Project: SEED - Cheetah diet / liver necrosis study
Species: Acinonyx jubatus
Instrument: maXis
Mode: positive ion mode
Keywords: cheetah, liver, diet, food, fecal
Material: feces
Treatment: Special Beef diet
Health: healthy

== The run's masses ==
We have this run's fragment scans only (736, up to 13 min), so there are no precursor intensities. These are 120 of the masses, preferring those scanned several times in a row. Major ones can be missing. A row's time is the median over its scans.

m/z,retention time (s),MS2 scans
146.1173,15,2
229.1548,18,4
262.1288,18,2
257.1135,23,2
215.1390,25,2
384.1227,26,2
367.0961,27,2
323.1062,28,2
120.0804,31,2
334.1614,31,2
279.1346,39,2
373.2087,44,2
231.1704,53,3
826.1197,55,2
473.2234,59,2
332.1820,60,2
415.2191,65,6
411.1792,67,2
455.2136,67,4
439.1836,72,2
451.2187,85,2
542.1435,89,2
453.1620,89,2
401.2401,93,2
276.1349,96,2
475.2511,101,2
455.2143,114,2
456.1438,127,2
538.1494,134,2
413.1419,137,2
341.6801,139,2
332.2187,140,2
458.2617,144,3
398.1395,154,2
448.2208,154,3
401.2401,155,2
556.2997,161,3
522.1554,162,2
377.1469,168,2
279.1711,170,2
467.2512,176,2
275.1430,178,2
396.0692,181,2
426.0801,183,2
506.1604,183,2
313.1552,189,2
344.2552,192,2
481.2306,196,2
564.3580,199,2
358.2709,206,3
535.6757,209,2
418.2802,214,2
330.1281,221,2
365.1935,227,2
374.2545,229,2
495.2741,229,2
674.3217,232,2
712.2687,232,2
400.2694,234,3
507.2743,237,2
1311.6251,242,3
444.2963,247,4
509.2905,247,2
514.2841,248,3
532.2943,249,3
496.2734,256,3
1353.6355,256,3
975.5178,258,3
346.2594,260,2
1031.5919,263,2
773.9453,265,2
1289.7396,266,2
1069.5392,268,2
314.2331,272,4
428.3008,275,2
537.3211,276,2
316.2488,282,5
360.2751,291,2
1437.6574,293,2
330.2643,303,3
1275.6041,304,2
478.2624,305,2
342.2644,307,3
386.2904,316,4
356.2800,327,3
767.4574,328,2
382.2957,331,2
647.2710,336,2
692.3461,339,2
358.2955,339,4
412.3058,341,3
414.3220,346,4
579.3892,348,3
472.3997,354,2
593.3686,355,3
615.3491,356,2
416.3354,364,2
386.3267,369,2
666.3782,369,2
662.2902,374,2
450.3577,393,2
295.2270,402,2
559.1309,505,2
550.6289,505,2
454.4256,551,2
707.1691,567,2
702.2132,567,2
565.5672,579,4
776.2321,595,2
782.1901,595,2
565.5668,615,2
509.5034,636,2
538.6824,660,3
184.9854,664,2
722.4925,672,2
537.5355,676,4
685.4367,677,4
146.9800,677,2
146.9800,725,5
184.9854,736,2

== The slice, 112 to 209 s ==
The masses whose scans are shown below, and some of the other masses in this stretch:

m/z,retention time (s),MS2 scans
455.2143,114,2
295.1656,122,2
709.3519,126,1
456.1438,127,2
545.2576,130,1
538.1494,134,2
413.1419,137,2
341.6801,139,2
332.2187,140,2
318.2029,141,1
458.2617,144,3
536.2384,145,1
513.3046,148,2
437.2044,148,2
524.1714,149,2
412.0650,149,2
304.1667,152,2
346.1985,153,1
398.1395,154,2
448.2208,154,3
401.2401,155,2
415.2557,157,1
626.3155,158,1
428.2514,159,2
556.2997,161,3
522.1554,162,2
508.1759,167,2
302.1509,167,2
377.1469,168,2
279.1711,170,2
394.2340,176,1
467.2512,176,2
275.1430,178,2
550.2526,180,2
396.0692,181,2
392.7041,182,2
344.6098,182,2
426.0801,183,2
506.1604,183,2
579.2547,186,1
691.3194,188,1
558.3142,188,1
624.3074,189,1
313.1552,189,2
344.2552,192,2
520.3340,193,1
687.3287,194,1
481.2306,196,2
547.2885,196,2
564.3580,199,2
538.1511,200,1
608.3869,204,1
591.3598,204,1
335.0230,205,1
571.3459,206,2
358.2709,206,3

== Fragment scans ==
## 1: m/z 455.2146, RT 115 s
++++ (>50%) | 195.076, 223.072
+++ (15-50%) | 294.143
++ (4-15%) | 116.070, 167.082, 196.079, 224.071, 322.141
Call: Best ion formula, uncertain: C20H31N4O8+. This spectrum alone may not be enough to confirm it.
Peak formulas, by exact mass:
  224.071 C14H10NO2+
  223.072 C10H11N2O4+
  195.076 C9H11N2O3+
  167.082 C8H11N2O2+
  116.070 C5H10NO2+

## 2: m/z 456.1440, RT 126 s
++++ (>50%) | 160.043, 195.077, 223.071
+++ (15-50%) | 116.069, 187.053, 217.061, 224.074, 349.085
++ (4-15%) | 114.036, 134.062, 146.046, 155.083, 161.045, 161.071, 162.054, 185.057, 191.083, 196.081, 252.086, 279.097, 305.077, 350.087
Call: By mass alone: 146.046 C6H4N5+.

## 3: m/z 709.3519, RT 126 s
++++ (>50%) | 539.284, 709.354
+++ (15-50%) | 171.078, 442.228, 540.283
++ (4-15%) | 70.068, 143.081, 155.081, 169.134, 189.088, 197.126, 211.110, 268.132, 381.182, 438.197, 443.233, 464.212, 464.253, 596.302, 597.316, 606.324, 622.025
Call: Best ion formula, uncertain: C31H49N8O11+.
Peak formulas, by exact mass:
  709.354 C31H49N8O11+ precursor
  606.324 C28H44N7O8+
  597.316 C29H41N8O6+
  596.302 C26H42N7O9+
  268.132 C17H18NO2+
  189.088 C8H9N6+
  169.134 C9H17N2O+
  155.081 C7H11N2O2+
  143.081 C6H11N2O2+

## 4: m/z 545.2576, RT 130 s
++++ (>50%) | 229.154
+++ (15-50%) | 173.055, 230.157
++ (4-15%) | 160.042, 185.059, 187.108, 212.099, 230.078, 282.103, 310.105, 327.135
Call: C22H37N6O10+; most likely C22H36N6O10 as [M+H]+. No structure assigned. Likely class: Polypeptides. A better scan would help confirm this.
Peak formulas, by exact mass:
  230.078 C10H14O6+•
  229.154 C11H21N2O3+
  187.108 C8H15N2O3+
  185.059 C12H9O2+
  173.055 C6H9N2O4+

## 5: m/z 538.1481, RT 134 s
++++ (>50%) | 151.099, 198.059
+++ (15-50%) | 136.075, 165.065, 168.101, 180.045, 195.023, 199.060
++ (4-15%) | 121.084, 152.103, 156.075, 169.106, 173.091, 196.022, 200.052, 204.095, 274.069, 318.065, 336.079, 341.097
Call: Best ion formula, uncertain: C23H28N3O10S+.
Peak formulas, by exact mass:
  341.097 C14H17N2O8+
  318.065 C12H16NO7S+
  200.052 C12H10NS+
  198.059 C9H12NO2S+
  173.091 C7H13N2O3+
  168.101 C9H14NO2+
  151.099 C9H13NO+•
  136.075 C8H10NO+

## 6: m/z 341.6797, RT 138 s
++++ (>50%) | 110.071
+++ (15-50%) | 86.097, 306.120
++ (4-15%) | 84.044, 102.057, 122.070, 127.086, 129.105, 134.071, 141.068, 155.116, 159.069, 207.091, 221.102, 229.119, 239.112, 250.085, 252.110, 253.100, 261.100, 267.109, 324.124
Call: By mass alone: 134.071 C7H8N3+, 110.071 C5H8N3+, 86.097 C5H12N+, 84.044 C4H6NO+. Often a marker: 110.071 (histidine immonium), 86.097 (leucine or isoleucine immonium); isomers are possible.

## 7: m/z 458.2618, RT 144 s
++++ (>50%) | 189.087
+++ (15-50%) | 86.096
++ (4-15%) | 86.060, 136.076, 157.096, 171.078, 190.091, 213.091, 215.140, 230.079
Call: Best ion formula, uncertain: C20H36N5O7+.
Peak formulas, by exact mass:
  215.140 C10H19N2O3+
  213.091 C14H13O2+
  189.087 C7H13N2O4+
  157.096 C7H13N2O2+
  136.076 C8H10NO+
  86.096 C5H12N+
  86.060 C4H8NO+

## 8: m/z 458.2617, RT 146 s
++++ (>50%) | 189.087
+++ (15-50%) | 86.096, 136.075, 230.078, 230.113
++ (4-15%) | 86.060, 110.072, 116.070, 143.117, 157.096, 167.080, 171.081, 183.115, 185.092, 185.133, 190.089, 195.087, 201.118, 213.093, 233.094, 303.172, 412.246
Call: C20H36N5O7+; most likely C20H35N5O7 as [M+H]+. No structure assigned. A better scan would help confirm this.
Peak formulas, by exact mass:
  230.113 C9H16N3O4+
  230.078 C10H14O6+•
  195.087 C8H11N4O2+
  189.087 C7H13N2O4+
  185.133 C14H17+
  185.092 C8H13N2O3+
  171.081 C12H11O+
  116.070 C5H10NO2+
  110.072 C5H8N3+
  86.096 C5H12N+
  86.060 C4H8NO+

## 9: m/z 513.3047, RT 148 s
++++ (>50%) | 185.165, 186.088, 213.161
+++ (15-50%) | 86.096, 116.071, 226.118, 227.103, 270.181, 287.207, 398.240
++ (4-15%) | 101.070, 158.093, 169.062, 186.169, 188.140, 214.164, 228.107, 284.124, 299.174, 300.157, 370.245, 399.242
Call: C23H41N6O7+; most likely C23H40N6O7 as [M+H]+. No structure assigned.
Peak formulas, by exact mass:
  398.240 C18H32N5O5+
  370.245 C17H32N5O4+
  300.157 C15H24O6+•
  287.207 C13H27N4O3+
  284.124 C12H18N3O5+
  270.181 C13H24N3O3+
  226.118 C10H16N3O3+
  213.161 C11H21N2O2+
  188.140 C8H18N3O2+
  186.088 C7H12N3O3+
  185.165 C10H21N2O+
  116.071 C5H10NO2+
  101.070 C4H9N2O+
  86.096 C5H12N+

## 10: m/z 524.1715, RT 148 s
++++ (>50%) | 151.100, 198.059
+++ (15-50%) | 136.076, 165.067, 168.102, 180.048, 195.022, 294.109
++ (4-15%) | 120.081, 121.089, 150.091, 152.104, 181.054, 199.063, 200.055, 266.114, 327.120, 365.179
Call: Best ion formula, uncertain: C23H30N3O9S+.
Peak formulas, by exact mass:
  327.120 C11H23N2O7S+
  266.114 C12H16N3O4+
  200.055 C8H10NO5+
  198.059 C9H12NO2S+
  180.048 C9H10NOS+
  168.102 C9H14NO2+
  151.100 C9H13NO+•
  150.091 C9H12NO+
  136.076 C8H10NO+
  120.081 C8H10N+

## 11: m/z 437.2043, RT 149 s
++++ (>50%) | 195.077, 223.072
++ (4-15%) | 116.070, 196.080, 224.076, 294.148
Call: Best ion formula, uncertain: C20H29N4O7+.
Peak formulas, by exact mass:
  294.148 C19H20NO2+
  223.072 C10H11N2O4+
  195.077 C9H11N2O3+
  116.070 C5H10NO2+

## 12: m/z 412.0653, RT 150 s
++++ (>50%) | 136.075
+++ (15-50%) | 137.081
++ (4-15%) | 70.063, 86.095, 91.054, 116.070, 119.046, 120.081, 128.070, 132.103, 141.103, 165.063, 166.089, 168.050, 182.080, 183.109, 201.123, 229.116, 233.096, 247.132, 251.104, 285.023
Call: By mass alone: 120.081 C8H10N+, 116.070 C5H10NO2+, 91.054 C7H7+.

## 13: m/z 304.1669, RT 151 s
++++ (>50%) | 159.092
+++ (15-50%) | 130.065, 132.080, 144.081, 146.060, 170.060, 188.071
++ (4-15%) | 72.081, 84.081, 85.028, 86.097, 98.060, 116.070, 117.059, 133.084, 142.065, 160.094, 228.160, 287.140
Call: [M+H]+ of C16H21N3O3; probably tryptophylvaline, CC(C)C(NC(=O)C(N)Cc1c[nH]c2ccccc12)C(=O)O or a near isomer. Likely class: Carboxylic acids and derivatives.
Peak formulas, by exact mass:
  287.140 C16H19N2O3+
  188.071 C11H10NO2+
  170.060 C11H8NO+
  159.092 C10H11N2+
  146.060 C9H8NO+
  144.081 C10H10N+
  142.065 C10H8N+
  132.080 C9H10N+
  130.065 C9H8N+
  116.070 C5H10NO2+
  98.060 C5H8NO+
  86.097 C5H12N+
  85.028 C4H5O2+
  84.081 C5H10N+
  72.081 C4H10N+

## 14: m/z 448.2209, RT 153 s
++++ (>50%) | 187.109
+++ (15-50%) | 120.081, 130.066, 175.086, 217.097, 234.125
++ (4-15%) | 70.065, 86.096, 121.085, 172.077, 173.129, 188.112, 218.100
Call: Best ion formula, uncertain: C21H30N5O6+. This spectrum alone may not be enough to confirm it.
Peak formulas, by exact mass:
  234.125 C14H18O3+•
  217.097 C12H13N2O2+
  175.086 C10H11N2O+
  173.129 C8H17N2O2+
  130.066 C9H8N+
  120.081 C8H10N+
  86.096 C5H12N+
  70.065 C4H8N+
Candidates for C21H29N5O6 [M+H]+, with the chance of each:
  CC(NC(=O)C1CCCN1C(=O)CN)C(=O)NCC(=O)NC(Cc1ccccc1)C(=O)O (in silico) (0.12)
  not listed (0.88)

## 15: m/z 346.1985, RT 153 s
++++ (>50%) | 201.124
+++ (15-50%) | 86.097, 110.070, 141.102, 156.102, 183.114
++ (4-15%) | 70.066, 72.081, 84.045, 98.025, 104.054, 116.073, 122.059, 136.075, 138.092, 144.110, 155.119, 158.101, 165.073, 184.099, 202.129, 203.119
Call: C15H28N3O6+; most likely C15H27N3O6 as [M+H]+. No structure assigned.
Peak formulas, by exact mass:
  201.124 C9H17N2O3+
  184.099 C12H12N2+•
  156.102 C8H14NO2+
  141.102 C7H13N2O+
  136.075 C8H10NO+
  122.059 C7H8NO+
  86.097 C5H12N+
  84.045 C4H6NO+
  72.081 C4H10N+
  70.066 C4H8N+
Candidates for C15H27N3O6 [M+H]+, with the chance of each:
  Asp-Ile-Val, CCC(C)C(NC(=O)C(N)CC(=O)O)C(=O)NC(C(=O)O)C(C)C (0.15)
  Asp-Leu-Val, CC(C)CC(NC(=O)C(N)CC(=O)O)C(=O)NC(C(=O)O)C(C)C (0.12)
  not listed (0.73)

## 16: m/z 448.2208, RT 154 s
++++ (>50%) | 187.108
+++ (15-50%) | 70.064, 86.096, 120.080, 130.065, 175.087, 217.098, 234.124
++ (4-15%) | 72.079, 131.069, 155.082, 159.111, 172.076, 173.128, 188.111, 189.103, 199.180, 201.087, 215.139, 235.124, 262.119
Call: Best ion formula, uncertain: C21H30N5O6+. This spectrum alone may not be enough to confirm it.
Peak formulas, by exact mass:
  262.119 C13H16N3O3+
  235.124 C16H15N2+
  217.098 C12H13N2O2+
  215.139 C10H19N2O3+
  201.087 C8H13N2O4+
  199.180 C11H23N2O+
  189.103 C11H13N2O+
  187.108 C8H15N2O3+
  175.087 C10H11N2O+
  173.128 C8H17N2O2+
  172.076 C11H10NO+
  155.082 C7H11N2O2+
  130.065 C9H8N+
  120.080 C8H10N+
  86.096 C5H12N+
  70.064 C4H8N+
Candidates for C21H29N5O6 [M+H]+, with the chance of each:
  CC(NC(=O)C1CCCN1C(=O)CN)C(=O)NCC(=O)NC(Cc1ccccc1)C(=O)O (in silico) (0.12)
  not listed (0.88)

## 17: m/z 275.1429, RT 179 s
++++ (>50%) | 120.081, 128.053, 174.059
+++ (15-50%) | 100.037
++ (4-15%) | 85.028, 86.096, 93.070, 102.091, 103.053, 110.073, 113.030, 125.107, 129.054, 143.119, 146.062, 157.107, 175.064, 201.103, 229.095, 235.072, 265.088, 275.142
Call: Candidate ion formulas, none certain: C12H23N2O3S+, score 0.88. The first would be C12H22N2O3S as [M+H]+. If C12H23N2O3S+: fragment formulas: 174.059 C7H12NO2S+, 129.054 C6H9O3+, 128.053 C6H10NS+, 125.107 C7H13N2+, 120.081 C8H10N+, 102.091 C5H12NO+, 93.070 C7H9+, 86.096 C5H12N+, 85.028 C4H5O2+.

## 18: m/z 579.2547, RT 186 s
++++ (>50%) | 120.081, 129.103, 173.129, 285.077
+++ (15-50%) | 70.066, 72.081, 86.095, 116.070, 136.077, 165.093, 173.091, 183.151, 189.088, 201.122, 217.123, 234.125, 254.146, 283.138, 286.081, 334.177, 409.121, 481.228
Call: By mass alone: 173.129 C8H17N2O2+, 129.103 C6H13N2O+, 120.081 C8H10N+, 72.081 C4H10N+. Often a marker: 120.081 (phenylalanine immonium); isomers are possible.

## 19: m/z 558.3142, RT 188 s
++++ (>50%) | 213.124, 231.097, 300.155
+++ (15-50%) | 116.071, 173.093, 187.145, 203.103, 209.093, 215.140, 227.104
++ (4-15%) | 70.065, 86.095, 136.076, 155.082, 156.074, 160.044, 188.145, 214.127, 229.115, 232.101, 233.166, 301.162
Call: Best ion formula, uncertain: C25H44N5O9+.
Peak formulas, by exact mass:
  300.155 C13H22N3O5+
  231.097 C9H15N2O5+
  229.115 C5H17N4O6+
  215.140 C10H19N2O3+
  213.124 C10H17N2O3+
  209.093 C10H13N2O3+
  203.103 C8H15N2O4+
  187.145 C9H19N2O2+
  173.093 C7H13N2O3+
  155.082 C7H11N2O2+
  136.076 C8H10NO+
  116.071 C5H10NO2+
  70.065 C4H8N+

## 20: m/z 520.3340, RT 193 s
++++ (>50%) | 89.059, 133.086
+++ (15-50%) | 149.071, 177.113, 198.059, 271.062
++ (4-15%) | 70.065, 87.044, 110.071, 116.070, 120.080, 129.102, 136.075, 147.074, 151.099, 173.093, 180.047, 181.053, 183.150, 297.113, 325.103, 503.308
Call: [M+NH4]+ of C22H46O12, probably undecaethylene glycol, OCCOCCOCCOCCOCCOCCOCCOCCOCCOCCOCCO. Likely class: Organooxygen compounds.
Peak formulas, by exact mass:
  503.308 C22H47O12+
  177.113 C8H17O4+ (*CCOCCOCCOCCO)
  133.086 C6H13O3+ (*CCOCCOCCO)
  89.059 C4H9O2+ (*CCOCCO)
  87.044 C4H7O2+
Candidates for C22H46O12 [M+NH4]+, with the chance of each:
  undecaethylene glycol, OCCOCCOCCOCCOCCOCCOCCOCCOCCOCCOCCO (0.85)
  CCOC(O)COCCOCCOCCOCCOCCOCCOCCOCCOCCO (0.06)
  not listed (0.09)

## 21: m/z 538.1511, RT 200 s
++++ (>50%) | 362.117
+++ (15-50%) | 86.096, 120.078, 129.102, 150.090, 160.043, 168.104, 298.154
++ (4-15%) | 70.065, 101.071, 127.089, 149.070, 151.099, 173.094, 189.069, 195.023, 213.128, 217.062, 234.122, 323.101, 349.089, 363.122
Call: Losses from the precursor: C6H8O6 to 362.117. By mass alone: 129.102 C6H13N2O+, 101.071 C4H9N2O+, 86.096 C5H12N+, 70.065 C4H8N+.

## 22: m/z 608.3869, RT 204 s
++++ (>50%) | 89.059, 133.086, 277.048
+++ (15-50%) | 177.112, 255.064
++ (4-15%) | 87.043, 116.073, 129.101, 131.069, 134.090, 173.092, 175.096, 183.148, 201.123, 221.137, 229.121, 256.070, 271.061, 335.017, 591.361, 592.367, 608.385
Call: [M+NH4]+ of C26H54O14; best candidate, uncertain: HO-PEG13-OH, OCCOCCOCCOCCOCCOCCOCCOCCOCCOCCOCCOCCOCCO. Likely class: Organooxygen compounds.
Peak formulas, by exact mass:
  608.385 C26H58NO14+ precursor
  591.361 C26H55O14+
  255.064 C15H11O4+
  177.112 C8H17O4+
  175.096 C8H15O4+
  133.086 C6H13O3+
  89.059 C4H9O2+
  87.043 C4H7O2+
Candidates for C26H54O14 [M+NH4]+, with the chance of each:
  HO-PEG13-OH, OCCOCCOCCOCCOCCOCCOCCOCCOCCOCCOCCOCCOCCO (0.64)
  not listed (0.36)

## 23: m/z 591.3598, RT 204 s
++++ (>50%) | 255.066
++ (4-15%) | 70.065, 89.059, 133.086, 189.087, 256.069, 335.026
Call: Appears at about the same time as scan 22, and the two masses fit one molecule, C26H54O14, as [M+NH4]+ there and [M+H]+ here. [M+H]+ of C26H54O14; best candidate, uncertain: HO-PEG13-OH, OCCOCCOCCOCCOCCOCCOCCOCCOCCOCCOCCOCCOCCO. A better scan would help confirm this.
Peak formulas, by exact mass:
  255.066 C15H11O4+
  133.086 C6H13O3+
  89.059 C4H9O2+
Candidates for C26H54O14 [M+H]+, with the chance of each:
  HO-PEG13-OH, OCCOCCOCCOCCOCCOCCOCCOCCOCCOCCOCCOCCOCCO (0.51)
  not listed (0.49)

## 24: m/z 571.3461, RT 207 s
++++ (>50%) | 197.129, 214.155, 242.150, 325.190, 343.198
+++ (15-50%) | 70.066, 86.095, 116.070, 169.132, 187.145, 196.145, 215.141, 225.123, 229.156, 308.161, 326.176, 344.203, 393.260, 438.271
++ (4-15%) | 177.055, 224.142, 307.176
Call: C26H47N6O8+; most likely C26H46N6O8 as [M+H]+. No structure assigned.
Peak formulas, by exact mass:
  438.271 C21H36N5O5+
  343.198 C15H27N4O5+
  308.161 C15H22N3O4+
  242.150 C11H20N3O3+
  225.123 C11H17N2O3+
  224.142 C16H18N+
  215.141 C13H17N3+•
  214.155 C10H20N3O2+
  197.129 C10H17N2O2+
  187.145 C9H19N2O2+
  177.055 C10H9O3+
  116.070 C5H10NO2+
  70.066 C4H8N+

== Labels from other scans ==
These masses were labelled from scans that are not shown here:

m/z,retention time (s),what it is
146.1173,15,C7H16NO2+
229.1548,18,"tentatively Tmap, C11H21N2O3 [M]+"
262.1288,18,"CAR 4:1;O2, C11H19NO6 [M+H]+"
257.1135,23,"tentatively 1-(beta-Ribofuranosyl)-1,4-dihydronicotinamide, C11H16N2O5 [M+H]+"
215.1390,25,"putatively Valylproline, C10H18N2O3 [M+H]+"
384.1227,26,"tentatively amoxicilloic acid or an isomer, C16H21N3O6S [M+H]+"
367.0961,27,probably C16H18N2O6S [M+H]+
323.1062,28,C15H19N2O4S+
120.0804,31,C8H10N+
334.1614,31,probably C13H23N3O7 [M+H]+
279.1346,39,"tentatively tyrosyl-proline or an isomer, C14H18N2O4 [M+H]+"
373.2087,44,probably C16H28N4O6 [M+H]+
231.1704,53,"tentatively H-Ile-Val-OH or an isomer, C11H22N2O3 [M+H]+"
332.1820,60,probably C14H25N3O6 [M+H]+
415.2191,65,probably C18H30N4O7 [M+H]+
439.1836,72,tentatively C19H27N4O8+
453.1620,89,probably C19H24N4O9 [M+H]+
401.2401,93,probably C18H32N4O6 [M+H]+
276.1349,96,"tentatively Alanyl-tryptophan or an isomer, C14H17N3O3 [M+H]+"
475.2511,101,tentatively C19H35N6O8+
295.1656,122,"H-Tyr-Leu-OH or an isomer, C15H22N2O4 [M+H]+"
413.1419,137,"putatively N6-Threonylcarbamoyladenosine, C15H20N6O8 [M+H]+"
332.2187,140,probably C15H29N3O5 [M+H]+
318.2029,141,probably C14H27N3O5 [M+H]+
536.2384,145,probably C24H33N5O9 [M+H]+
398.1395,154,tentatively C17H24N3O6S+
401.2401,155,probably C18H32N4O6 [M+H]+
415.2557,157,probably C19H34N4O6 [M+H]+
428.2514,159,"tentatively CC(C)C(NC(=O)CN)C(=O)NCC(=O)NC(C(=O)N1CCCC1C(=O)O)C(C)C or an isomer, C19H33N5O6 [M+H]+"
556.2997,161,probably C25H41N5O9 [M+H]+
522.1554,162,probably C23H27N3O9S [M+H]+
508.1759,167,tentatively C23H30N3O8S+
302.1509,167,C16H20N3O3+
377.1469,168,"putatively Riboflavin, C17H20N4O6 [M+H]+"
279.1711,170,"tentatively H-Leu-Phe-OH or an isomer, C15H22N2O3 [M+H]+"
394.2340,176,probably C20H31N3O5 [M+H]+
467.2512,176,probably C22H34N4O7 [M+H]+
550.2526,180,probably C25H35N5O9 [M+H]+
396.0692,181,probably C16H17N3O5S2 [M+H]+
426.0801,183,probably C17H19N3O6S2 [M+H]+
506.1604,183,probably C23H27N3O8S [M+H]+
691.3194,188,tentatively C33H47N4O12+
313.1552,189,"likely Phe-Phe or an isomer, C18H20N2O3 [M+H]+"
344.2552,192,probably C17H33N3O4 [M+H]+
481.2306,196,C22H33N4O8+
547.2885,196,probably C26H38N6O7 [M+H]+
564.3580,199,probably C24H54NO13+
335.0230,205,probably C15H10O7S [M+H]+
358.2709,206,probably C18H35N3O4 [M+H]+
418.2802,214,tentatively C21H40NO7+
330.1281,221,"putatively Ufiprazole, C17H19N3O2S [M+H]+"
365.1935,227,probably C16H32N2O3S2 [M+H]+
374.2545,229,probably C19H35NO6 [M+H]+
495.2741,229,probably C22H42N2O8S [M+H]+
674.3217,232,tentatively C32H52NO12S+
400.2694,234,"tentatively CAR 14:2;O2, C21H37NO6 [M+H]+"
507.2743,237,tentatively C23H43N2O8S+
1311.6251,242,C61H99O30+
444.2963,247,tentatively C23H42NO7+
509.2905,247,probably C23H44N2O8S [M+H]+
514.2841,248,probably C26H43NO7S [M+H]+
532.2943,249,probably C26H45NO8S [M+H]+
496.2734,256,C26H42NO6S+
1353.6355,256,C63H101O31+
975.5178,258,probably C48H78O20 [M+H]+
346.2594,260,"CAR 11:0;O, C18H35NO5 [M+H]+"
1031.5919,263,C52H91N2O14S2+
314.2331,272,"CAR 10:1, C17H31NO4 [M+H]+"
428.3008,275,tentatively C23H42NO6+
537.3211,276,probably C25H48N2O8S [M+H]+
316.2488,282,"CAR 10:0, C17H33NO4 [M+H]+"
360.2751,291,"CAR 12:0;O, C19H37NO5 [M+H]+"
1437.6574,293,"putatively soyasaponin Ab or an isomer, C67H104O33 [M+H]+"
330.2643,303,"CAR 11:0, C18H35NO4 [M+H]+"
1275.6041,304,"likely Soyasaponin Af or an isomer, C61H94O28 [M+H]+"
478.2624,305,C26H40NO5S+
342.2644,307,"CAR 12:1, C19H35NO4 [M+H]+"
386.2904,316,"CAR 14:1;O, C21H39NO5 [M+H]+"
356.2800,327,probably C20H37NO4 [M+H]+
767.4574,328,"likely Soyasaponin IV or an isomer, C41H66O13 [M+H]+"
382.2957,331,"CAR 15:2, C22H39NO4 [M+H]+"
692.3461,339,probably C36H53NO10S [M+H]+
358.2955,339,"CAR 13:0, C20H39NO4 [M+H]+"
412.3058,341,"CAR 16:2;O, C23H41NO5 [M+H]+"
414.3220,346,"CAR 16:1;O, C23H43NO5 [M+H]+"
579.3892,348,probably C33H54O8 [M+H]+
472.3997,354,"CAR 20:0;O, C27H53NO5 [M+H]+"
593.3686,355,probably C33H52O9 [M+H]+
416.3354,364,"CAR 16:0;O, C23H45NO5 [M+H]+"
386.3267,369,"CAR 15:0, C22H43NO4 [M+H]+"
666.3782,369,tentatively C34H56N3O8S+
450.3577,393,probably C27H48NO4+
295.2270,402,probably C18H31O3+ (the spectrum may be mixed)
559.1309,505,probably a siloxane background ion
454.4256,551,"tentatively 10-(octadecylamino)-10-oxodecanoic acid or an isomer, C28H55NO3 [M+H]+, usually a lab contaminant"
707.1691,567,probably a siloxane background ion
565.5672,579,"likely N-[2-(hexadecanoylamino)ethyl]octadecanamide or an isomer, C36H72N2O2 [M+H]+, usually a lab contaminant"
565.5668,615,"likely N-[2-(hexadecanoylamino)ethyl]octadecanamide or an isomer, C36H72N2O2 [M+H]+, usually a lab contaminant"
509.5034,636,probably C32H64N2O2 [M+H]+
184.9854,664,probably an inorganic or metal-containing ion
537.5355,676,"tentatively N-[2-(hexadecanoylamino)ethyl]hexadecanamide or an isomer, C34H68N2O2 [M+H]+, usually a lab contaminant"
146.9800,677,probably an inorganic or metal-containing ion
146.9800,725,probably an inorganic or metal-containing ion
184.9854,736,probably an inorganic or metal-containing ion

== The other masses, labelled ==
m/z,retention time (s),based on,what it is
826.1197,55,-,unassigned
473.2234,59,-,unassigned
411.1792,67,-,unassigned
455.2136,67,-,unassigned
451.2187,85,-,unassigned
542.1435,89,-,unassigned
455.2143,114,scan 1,tentatively C20H31N4O8+
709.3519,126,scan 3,tentatively C31H49N8O11+
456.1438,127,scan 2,unassigned
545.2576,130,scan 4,probably C22H36N6O10 [M+H]+
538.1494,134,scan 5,tentatively C23H28N3O10S+
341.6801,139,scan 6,unassigned
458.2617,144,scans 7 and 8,probably C20H35N5O7 [M+H]+
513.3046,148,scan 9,probably C23H40N6O7 [M+H]+
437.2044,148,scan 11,tentatively C20H29N4O7+
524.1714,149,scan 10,tentatively C23H30N3O9S+
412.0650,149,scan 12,unassigned
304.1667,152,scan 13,"likely tryptophylvaline or an isomer, C16H21N3O3 [M+H]+"
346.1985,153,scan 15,probably C15H27N3O6 [M+H]+
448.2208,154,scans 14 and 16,tentatively C21H30N5O6+
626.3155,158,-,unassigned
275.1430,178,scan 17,unassigned
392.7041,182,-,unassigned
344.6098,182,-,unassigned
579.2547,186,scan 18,unassigned
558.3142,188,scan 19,tentatively C25H44N5O9+
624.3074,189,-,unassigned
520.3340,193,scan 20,"likely undecaethylene glycol, C22H46O12 [M+NH4]+, usually a lab contaminant"
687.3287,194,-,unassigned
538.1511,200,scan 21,unassigned
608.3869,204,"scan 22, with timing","probably [M+NH4]+ of the molecule that gives 591.3598 (tentatively HO-PEG13-OH), usually a lab contaminant"
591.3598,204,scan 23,"tentatively HO-PEG13-OH, C26H54O14 [M+H]+, usually a lab contaminant"
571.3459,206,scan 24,probably C26H46N6O8 [M+H]+
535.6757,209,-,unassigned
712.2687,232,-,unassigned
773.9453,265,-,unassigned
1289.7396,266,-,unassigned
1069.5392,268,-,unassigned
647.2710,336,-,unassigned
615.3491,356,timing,probably [M+Na]+ of the molecule that gives 593.3686 (C33H52O9)
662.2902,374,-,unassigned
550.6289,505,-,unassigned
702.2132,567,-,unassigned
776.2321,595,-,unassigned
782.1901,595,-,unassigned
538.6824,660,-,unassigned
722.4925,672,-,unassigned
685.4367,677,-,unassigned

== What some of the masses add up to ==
- At 204 s, 2 masses probably come from one molecule, tentatively HO-PEG13-OH (C26H54O14), usually a lab contaminant: 591.3598 [M+H]+ and 608.3869 [M+NH4]+.
- At 355 s, 2 masses probably come from one molecule, C33H52O9: 593.3686 [M+H]+ and 615.3491 [M+Na]+.